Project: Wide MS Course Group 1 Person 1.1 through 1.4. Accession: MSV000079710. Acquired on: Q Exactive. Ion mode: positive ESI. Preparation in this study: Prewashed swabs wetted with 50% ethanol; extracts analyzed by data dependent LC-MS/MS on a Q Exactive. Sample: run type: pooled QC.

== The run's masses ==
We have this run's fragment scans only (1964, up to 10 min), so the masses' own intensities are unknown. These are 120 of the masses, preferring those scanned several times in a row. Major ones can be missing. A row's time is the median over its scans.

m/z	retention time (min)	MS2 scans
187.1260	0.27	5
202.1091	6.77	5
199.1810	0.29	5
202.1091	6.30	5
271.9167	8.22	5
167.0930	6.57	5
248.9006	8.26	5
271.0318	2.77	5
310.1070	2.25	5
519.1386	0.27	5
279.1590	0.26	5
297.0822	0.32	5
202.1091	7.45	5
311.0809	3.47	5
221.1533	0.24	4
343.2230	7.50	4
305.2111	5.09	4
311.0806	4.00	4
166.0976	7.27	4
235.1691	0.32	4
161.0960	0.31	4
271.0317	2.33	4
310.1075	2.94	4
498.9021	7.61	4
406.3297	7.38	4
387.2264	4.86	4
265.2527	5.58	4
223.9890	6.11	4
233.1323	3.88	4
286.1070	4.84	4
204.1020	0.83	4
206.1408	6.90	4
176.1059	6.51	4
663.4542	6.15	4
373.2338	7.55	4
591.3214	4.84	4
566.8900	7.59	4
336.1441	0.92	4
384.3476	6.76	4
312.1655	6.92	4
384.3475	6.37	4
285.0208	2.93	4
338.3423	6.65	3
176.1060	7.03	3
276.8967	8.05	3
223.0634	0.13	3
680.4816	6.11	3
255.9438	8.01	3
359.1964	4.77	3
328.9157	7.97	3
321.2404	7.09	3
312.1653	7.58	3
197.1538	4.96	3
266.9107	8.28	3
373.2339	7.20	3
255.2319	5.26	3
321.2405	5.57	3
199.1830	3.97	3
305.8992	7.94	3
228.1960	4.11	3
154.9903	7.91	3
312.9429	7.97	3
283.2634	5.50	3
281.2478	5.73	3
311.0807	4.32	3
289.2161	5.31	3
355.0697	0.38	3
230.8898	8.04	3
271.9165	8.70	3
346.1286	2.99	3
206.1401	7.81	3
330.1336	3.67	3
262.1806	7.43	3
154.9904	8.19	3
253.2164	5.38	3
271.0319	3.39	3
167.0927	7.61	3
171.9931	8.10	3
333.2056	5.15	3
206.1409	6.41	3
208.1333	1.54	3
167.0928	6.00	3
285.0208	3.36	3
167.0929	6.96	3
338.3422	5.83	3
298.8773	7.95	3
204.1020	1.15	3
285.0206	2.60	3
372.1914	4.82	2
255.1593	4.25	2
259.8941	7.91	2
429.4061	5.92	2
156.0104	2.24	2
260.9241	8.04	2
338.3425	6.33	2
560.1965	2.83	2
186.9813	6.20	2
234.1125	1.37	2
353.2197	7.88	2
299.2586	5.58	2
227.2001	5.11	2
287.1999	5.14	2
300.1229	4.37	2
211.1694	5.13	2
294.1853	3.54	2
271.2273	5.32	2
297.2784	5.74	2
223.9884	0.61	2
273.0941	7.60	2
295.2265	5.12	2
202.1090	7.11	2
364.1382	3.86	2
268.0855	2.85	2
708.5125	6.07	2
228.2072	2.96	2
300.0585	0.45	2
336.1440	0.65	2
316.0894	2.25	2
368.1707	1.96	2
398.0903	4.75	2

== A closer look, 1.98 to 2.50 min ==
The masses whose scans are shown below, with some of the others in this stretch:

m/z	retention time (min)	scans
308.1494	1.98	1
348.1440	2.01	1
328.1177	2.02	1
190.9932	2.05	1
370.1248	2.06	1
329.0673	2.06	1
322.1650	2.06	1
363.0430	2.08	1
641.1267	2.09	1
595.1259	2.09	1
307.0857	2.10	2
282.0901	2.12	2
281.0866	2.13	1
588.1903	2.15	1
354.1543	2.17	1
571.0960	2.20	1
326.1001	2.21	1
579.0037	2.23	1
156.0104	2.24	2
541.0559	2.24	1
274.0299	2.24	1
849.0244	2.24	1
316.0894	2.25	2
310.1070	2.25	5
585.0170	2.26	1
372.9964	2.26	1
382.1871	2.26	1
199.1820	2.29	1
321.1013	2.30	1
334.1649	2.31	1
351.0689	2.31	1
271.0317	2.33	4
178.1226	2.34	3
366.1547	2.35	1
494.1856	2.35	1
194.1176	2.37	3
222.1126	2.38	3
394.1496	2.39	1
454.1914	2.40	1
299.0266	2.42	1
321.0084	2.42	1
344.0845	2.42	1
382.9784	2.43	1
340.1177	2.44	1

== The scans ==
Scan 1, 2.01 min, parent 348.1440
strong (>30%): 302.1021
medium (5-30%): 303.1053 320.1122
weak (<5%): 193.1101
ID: Likely formula C18H21NO6 ([M+H]+, ion C18H22NO6+). (p = 0.79).
Peak assignments:
- 302.1021 = C16H16NO5+ loss of C2H6O
Ranked candidates for C18H21NO6 [M+H]+:
- CCOC(=O)C1=C(O)C(=Cc2cc(OC)c(OC)c(OC)c2)N=C1C (0.12)
- other (0.88)

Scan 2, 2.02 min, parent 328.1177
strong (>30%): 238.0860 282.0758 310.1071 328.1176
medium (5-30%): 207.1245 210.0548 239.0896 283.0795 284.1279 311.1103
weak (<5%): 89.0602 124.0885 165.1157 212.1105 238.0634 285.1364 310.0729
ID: Likely formula C18H17NO5 ([M+H]+, ion C18H18NO5+). (p = 0.97).
Peak assignments:
- 328.1176 = C18H18NO5+ precursor
- 310.1071 = C18H16NO4+ loss of H2O
- 284.1279 = C17H18NO3+ loss of CO2
- 282.0758 = C16H12NO4+ loss of C2H6O
- 238.0860 = C15H12NO2+ loss of C3H6O3
- 210.0548 = C13H8NO2+ loss of C5H10O3

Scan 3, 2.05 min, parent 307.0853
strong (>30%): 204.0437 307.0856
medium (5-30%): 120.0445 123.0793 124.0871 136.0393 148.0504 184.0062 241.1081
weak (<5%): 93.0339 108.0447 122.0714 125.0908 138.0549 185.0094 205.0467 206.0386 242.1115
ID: [M+H]+ of C13H14N4O3S, probably Cc1cc(C)nc(NS(=O)(=O)c2ccc(NC=O)cc2)n1. (p = 0.73).
Peak assignments:
- 307.0856 = C13H15N4O3S+ precursor
- 241.1081 = C13H13N4O+ loss of H2O2S
- 206.0386 = C9H8N3OS+ loss of C4H7NO2
- 184.0062 = C7H6NO3S+ (piece *S(=O)(=O)c1ccc(NC=O)cc1)
- 148.0504 = C7H6N3O+ loss of C6H9NO2S
- 138.0549 = C7H8NO2+ loss of C6H7N3OS
- 136.0393 = C7H6NO2+ loss of C6H9N3OS
- 124.0871 = C6H10N3+ (piece *Nc1nc(C)cc(C)n1)
- 123.0793 = C6H9N3+•
- 122.0714 = C6H8N3+ (piece *Nc1nc(C)cc(C)n1)
- 120.0445 = C7H6NO+ (piece *c1ccc(NC=O)cc1)
- 108.0447 = C6H6NO+ loss of C7H9N3O2S
- 93.0339 = C6H5O+
Ranked candidates for C13H14N4O3S [M+H]+:
- Cc1cc(C)nc(NS(=O)(=O)c2ccc(NC=O)cc2)n1 (0.73)
- other (0.27)

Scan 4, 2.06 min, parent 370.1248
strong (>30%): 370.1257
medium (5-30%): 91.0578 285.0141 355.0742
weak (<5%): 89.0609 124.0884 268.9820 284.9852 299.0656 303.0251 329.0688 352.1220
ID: Elutes with scan 1, and together they fit one molecule, C18H21NO6, as [M+H]+ there and [M+Na]+ here. The ion is then C18H21NNaO6+.

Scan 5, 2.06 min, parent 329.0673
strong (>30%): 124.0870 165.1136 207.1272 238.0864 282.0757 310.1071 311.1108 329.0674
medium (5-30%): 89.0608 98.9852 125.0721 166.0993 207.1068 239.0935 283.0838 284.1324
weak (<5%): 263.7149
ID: Appears at about the same time as scan 3, and the two masses fit one molecule, C13H14N4O3S, as [M+H]+ there and [M+Na]+ here. So this ion is probably C13H14N4NaO3S+.

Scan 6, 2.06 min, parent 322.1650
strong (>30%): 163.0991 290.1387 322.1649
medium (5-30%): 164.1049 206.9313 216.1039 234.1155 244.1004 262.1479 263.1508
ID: Composition C17H24NO5+; not identified further. (p = 0.94).
Peak assignments:
- 322.1649 = C17H24NO5+ precursor
- 290.1387 = C16H20NO4+ loss of CH4O
- 163.0991 = C10H13NO+•

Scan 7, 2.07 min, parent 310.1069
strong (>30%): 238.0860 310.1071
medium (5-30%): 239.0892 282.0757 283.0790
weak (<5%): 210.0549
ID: Best ion formula, uncertain: C18H16NO4+. (p = 0.58).
Peak assignments:
- 310.1071 = C18H16NO4+ precursor
- 238.0860 = C15H12NO2+ loss of C3H4O2
- 210.0549 = C13H8NO2+ loss of C5H8O2

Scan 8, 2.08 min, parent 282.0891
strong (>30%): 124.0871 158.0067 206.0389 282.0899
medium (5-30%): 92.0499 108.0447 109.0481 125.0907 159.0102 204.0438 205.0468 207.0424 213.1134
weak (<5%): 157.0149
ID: Fragments with one fitting formula: 124.0871 C6H10N3+, 108.0447 C6H6NO+, 92.0499 C6H6N+.

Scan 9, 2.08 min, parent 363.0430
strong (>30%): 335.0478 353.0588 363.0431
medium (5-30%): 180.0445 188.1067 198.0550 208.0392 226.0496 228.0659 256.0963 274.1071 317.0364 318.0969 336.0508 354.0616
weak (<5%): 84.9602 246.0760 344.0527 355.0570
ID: Reads as metal adduct ion. (p = 0.62)

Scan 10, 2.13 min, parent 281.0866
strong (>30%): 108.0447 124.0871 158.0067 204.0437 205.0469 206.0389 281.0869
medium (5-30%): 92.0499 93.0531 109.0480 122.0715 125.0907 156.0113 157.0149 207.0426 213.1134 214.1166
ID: Fragments with one fitting formula: 124.0871 C6H10N3+, 122.0715 C6H8N3+, 108.0447 C6H6NO+, 92.0499 C6H6N+.

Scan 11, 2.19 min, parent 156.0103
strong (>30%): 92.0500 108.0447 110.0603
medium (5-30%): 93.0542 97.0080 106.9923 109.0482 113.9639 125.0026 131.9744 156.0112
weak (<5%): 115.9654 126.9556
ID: Precursor loses C3H6 to 113.9639. Fragments with one fitting formula: 108.0447 C6H6NO+, 92.0500 C6H6N+.

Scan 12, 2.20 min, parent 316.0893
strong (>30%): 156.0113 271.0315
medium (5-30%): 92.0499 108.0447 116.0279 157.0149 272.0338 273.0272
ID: Precursor loses C2H7N to 271.0315. Fragments with one fitting formula: 108.0447 C6H6NO+, 92.0499 C6H6N+.

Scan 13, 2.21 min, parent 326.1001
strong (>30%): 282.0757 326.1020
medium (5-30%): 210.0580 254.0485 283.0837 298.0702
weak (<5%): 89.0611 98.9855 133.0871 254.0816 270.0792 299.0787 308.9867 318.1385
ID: Precursor loses C2H4 to 298.0702. Ranked ion formulas (unconfirmed): C16H17NNaO5+, score 0.08.

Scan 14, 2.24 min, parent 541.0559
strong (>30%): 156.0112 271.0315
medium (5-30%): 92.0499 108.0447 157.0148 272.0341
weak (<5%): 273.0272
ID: The ion at 271.0315 would be the monomer if this is a proton-bound dimer. Fragments with one fitting formula: 108.0447 C6H6NO+, 92.0499 C6H6N+.

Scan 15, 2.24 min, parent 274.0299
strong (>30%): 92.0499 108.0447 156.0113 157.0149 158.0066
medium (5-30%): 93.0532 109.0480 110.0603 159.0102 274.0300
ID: Fragments with one fitting formula: 108.0447 C6H6NO+, 92.0499 C6H6N+. Ranked ion formulas (unconfirmed): C11H13ClNO3S+, score 0.10.

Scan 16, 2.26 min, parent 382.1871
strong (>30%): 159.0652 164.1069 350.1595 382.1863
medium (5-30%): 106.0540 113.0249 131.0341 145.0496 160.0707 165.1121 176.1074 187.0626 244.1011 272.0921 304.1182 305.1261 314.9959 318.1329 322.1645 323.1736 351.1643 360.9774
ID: Ranked ion formulas (unconfirmed): C19H28NO7+, score 0.33.

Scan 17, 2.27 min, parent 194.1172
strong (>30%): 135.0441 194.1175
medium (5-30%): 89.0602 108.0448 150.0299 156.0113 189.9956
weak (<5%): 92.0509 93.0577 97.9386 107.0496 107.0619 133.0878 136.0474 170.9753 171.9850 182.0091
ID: Best ion formula, uncertain: C11H16NO2+. (p = 0.51).
Peak assignments:
- 194.1175 = C11H16NO2+ precursor
- 135.0441 = C8H7O2+ loss of C3H9N
- 108.0448 = C6H6NO+ loss of C5H10O
- 107.0496 = C7H7O+ loss of C4H9NO

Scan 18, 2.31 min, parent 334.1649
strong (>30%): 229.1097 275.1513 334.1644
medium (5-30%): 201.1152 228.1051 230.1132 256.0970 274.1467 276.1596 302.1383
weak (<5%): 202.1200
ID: Best ion formula, uncertain: C18H24NO5+. (p = 0.70).
Peak assignments:
- 334.1644 = C18H24NO5+ precursor
- 302.1383 = C17H20NO4+ loss of CH4O
- 276.1596 = C16H22NO3+ loss of C2H2O2
- 275.1513 = C16H21NO3+•
- 256.0970 = C15H14NO3+
- 229.1097 = C14H15NO2+•
- 201.1152 = C13H15NO+•

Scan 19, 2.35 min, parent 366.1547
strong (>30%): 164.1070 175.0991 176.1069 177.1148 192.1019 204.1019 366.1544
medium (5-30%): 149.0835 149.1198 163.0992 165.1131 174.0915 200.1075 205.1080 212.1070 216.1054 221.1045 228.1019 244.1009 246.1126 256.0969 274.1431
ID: Best ion formula, uncertain: C18H24NO7+. (p = 0.63).
Peak assignments:
- 366.1544 = C18H24NO7+ precursor
- 256.0969 = C15H14NO3+
- 246.1126 = C14H16NO3+ loss of C4H8O4
- 228.1019 = C14H14NO2+ loss of C4H10O5
- 221.1045 = C12H15NO3+•
- 212.1070 = C14H14NO+ loss of C4H10O6
- 204.1019 = C12H14NO2+ loss of C6H10O5
- 200.1075 = C13H14NO+ loss of C5H10O6
- 192.1019 = C11H14NO2+ loss of C7H10O5
- 177.1148 = C11H15NO+•
- 176.1069 = C11H14NO+ loss of C7H10O6
- 175.0991 = C11H13NO+•
- 174.0915 = C11H12NO+ loss of C7H12O6
- 164.1070 = C10H14NO+
- 163.0992 = C10H13NO+•
- 149.1198 = C10H15N+•
- 149.0835 = C9H11NO+•

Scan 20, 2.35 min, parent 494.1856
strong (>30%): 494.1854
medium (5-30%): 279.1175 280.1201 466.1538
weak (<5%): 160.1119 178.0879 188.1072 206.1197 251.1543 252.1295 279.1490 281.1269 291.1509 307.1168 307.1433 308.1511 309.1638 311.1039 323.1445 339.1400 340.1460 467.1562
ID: Best ion formula, uncertain: C25H28N5O4S+. (p = 0.56).
Peak assignments:
- 494.1854 = C25H28N5O4S+ precursor
- 466.1538 = C23H24N5O4S+ loss of C2H4
- 311.1039 = C17H15N2O4+ loss of C8H13N3S
- 308.1511 = C17H18N5O+ loss of C8H10O3S
- 307.1168 = C20H19OS+ loss of C5H9N5O3
- 281.1269 = C15H15N5O+•
- 280.1201 = C15H14N5O+
- 252.1295 = C13H20N2OS+•
- 188.1072 = C12H14NO+
- 160.1119 = C11H14N+
Ranked candidates for C25H27N5O4S [M+H]+:
- CCN(CC)c1ccc2cc(Nc3ccc(S(=O)(=O)Nc4nc(C)cc(C)n4)cc3)c(=O)oc2c1 (in silico) (0.11)
- other (0.89)

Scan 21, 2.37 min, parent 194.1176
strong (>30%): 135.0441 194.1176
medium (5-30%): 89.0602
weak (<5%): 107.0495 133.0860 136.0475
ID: Composition C11H16NO2+; not identified further. (p = 0.99).
Peak assignments:
- 194.1176 = C11H16NO2+ precursor
- 135.0441 = C8H7O2+ loss of C3H9N
- 107.0495 = C7H7O+ loss of C4H9NO

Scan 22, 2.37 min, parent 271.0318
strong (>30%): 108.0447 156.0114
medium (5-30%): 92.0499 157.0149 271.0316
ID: Level 2: sulfamethizole | C9H10N4O2S2 | [M+H]+ | c1cc(S(=O)(=O)Nc2nnc(C)s2)ccc1N.
Peak assignments:
- 271.0316 = C9H11N4O2S2+ precursor
- 156.0114 = C6H6NO2S+ (piece *S(=O)(=O)c1ccc(N)cc1)
- 108.0447 = C6H6NO+ loss of C3H5N3OS2
- 92.0499 = C6H6N+ (piece *c1ccc(N)cc1)

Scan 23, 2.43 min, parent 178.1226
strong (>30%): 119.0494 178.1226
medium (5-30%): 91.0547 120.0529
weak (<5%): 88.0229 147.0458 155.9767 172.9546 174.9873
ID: Composition C11H16NO+; not identified further. (p = 1.00).
Peak assignments:
- 178.1226 = C11H16NO+ precursor
- 119.0494 = C8H7O+ loss of C3H9N
- 91.0547 = C7H7+ loss of C4H9NO

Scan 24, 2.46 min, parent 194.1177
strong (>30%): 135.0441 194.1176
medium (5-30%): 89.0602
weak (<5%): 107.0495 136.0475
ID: Composition C11H16NO2+; not identified further. (p = 0.99).
Peak assignments:
- 194.1176 = C11H16NO2+ precursor
- 135.0441 = C8H7O2+ loss of C3H9N
- 107.0495 = C7H7O+ loss of C4H9NO

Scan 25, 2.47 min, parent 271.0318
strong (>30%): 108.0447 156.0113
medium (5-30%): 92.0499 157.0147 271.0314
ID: C9H10N4O2S2, seen as [M+H]+. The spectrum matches sulfamethizole, Cc1nnc(NS(=O)(=O)c2ccc(N)cc2)s1 (MSI level 2).
Peak assignments:
- 271.0314 = C9H11N4O2S2+ precursor
- 156.0113 = C6H6NO2S+ (piece *S(=O)(=O)c1ccc(N)cc1)
- 108.0447 = C6H6NO+ loss of C3H5N3OS2
- 92.0499 = C6H6N+ (piece *c1ccc(N)cc1)

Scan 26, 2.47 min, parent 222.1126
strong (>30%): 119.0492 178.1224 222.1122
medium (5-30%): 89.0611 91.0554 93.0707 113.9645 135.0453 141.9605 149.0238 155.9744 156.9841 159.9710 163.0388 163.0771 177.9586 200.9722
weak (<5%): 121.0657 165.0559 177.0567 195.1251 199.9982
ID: Composition C12H16NO3+; not identified further. (p = 0.96).
Peak assignments:
- 222.1122 = C12H16NO3+ precursor
- 178.1224 = C11H16NO+ loss of CO2
- 165.0559 = C9H9O3+ loss of C3H7N
- 163.0388 = C9H7O3+ loss of C3H9N
- 149.0238 = C8H5O3+ loss of C4H11N
- 135.0453 = C8H7O2+ loss of C4H9NO
- 121.0657 = C8H9O+ loss of C4H7NO2
- 119.0492 = C8H7O+ loss of C4H9NO2
- 93.0707 = C7H9+ loss of C5H7NO3
- 91.0554 = C7H7+ loss of C5H9NO3

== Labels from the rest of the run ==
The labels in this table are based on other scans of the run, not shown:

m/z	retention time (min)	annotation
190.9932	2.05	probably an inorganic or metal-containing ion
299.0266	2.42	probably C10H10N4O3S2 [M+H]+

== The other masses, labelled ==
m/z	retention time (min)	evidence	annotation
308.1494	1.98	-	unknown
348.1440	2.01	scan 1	probably C18H21NO6 [M+H]+
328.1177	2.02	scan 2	probably C18H17NO5 [M+H]+
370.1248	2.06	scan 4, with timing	probably [M+Na]+ of the molecule that gives 348.1440 (C18H21NO6)
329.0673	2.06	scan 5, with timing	probably [M+Na]+ of the molecule that gives 307.0857 (likely Cc1cc(C)nc(NS(=O)(=O)c2ccc(NC=O)cc2)n1)
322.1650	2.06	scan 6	C17H24NO5+
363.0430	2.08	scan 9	probably a metal adduct ion
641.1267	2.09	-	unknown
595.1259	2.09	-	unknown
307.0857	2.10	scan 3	likely Cc1cc(C)nc(NS(=O)(=O)c2ccc(NC=O)cc2)n1, C13H14N4O3S [M+H]+
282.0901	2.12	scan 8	unknown
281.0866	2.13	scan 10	unknown
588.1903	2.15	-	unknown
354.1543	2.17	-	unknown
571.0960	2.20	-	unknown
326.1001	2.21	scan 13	unknown
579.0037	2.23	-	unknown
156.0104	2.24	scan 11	unknown
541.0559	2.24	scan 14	unknown
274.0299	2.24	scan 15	unknown
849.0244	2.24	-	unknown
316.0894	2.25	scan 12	unknown
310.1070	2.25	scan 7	tentatively C18H16NO4+
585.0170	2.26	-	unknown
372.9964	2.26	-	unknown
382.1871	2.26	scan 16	unknown
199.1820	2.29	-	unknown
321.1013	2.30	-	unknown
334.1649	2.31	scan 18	tentatively C18H24NO5+
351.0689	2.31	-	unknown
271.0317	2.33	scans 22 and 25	putatively sulfamethizole, C9H10N4O2S2 [M+H]+, often an added standard
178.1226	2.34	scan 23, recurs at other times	C11H16NO+ (perhaps background, or a peak's tail)
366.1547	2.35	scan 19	tentatively C18H24NO7+
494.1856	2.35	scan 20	tentatively C25H28N5O4S+
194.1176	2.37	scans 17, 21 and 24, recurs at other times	tentatively C11H16NO2+ (perhaps background, or a peak's tail)
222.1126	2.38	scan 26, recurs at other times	C12H16NO3+ (perhaps background, or a peak's tail)
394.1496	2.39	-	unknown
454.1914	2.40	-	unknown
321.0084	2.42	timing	probably [M+Na]+ of the molecule that gives 299.0266 (C10H10N4O3S2)
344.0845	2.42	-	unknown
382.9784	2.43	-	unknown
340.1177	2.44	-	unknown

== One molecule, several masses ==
- At 2.01 min, 2 masses probably come from one molecule, C18H21NO6: 348.1440 [M+H]+ and 370.1248 [M+Na]+.
- At 2.10 min, 2 masses probably come from one molecule, likely Cc1cc(C)nc(NS(=O)(=O)c2ccc(NC=O)cc2)n1 (C13H14N4O3S): 307.0857 [M+H]+ and 329.0673 [M+Na]+.
- At 2.42 min, 2 masses probably come from one molecule, C10H10N4O3S2: 299.0266 [M+H]+ and 321.0084 [M+Na]+.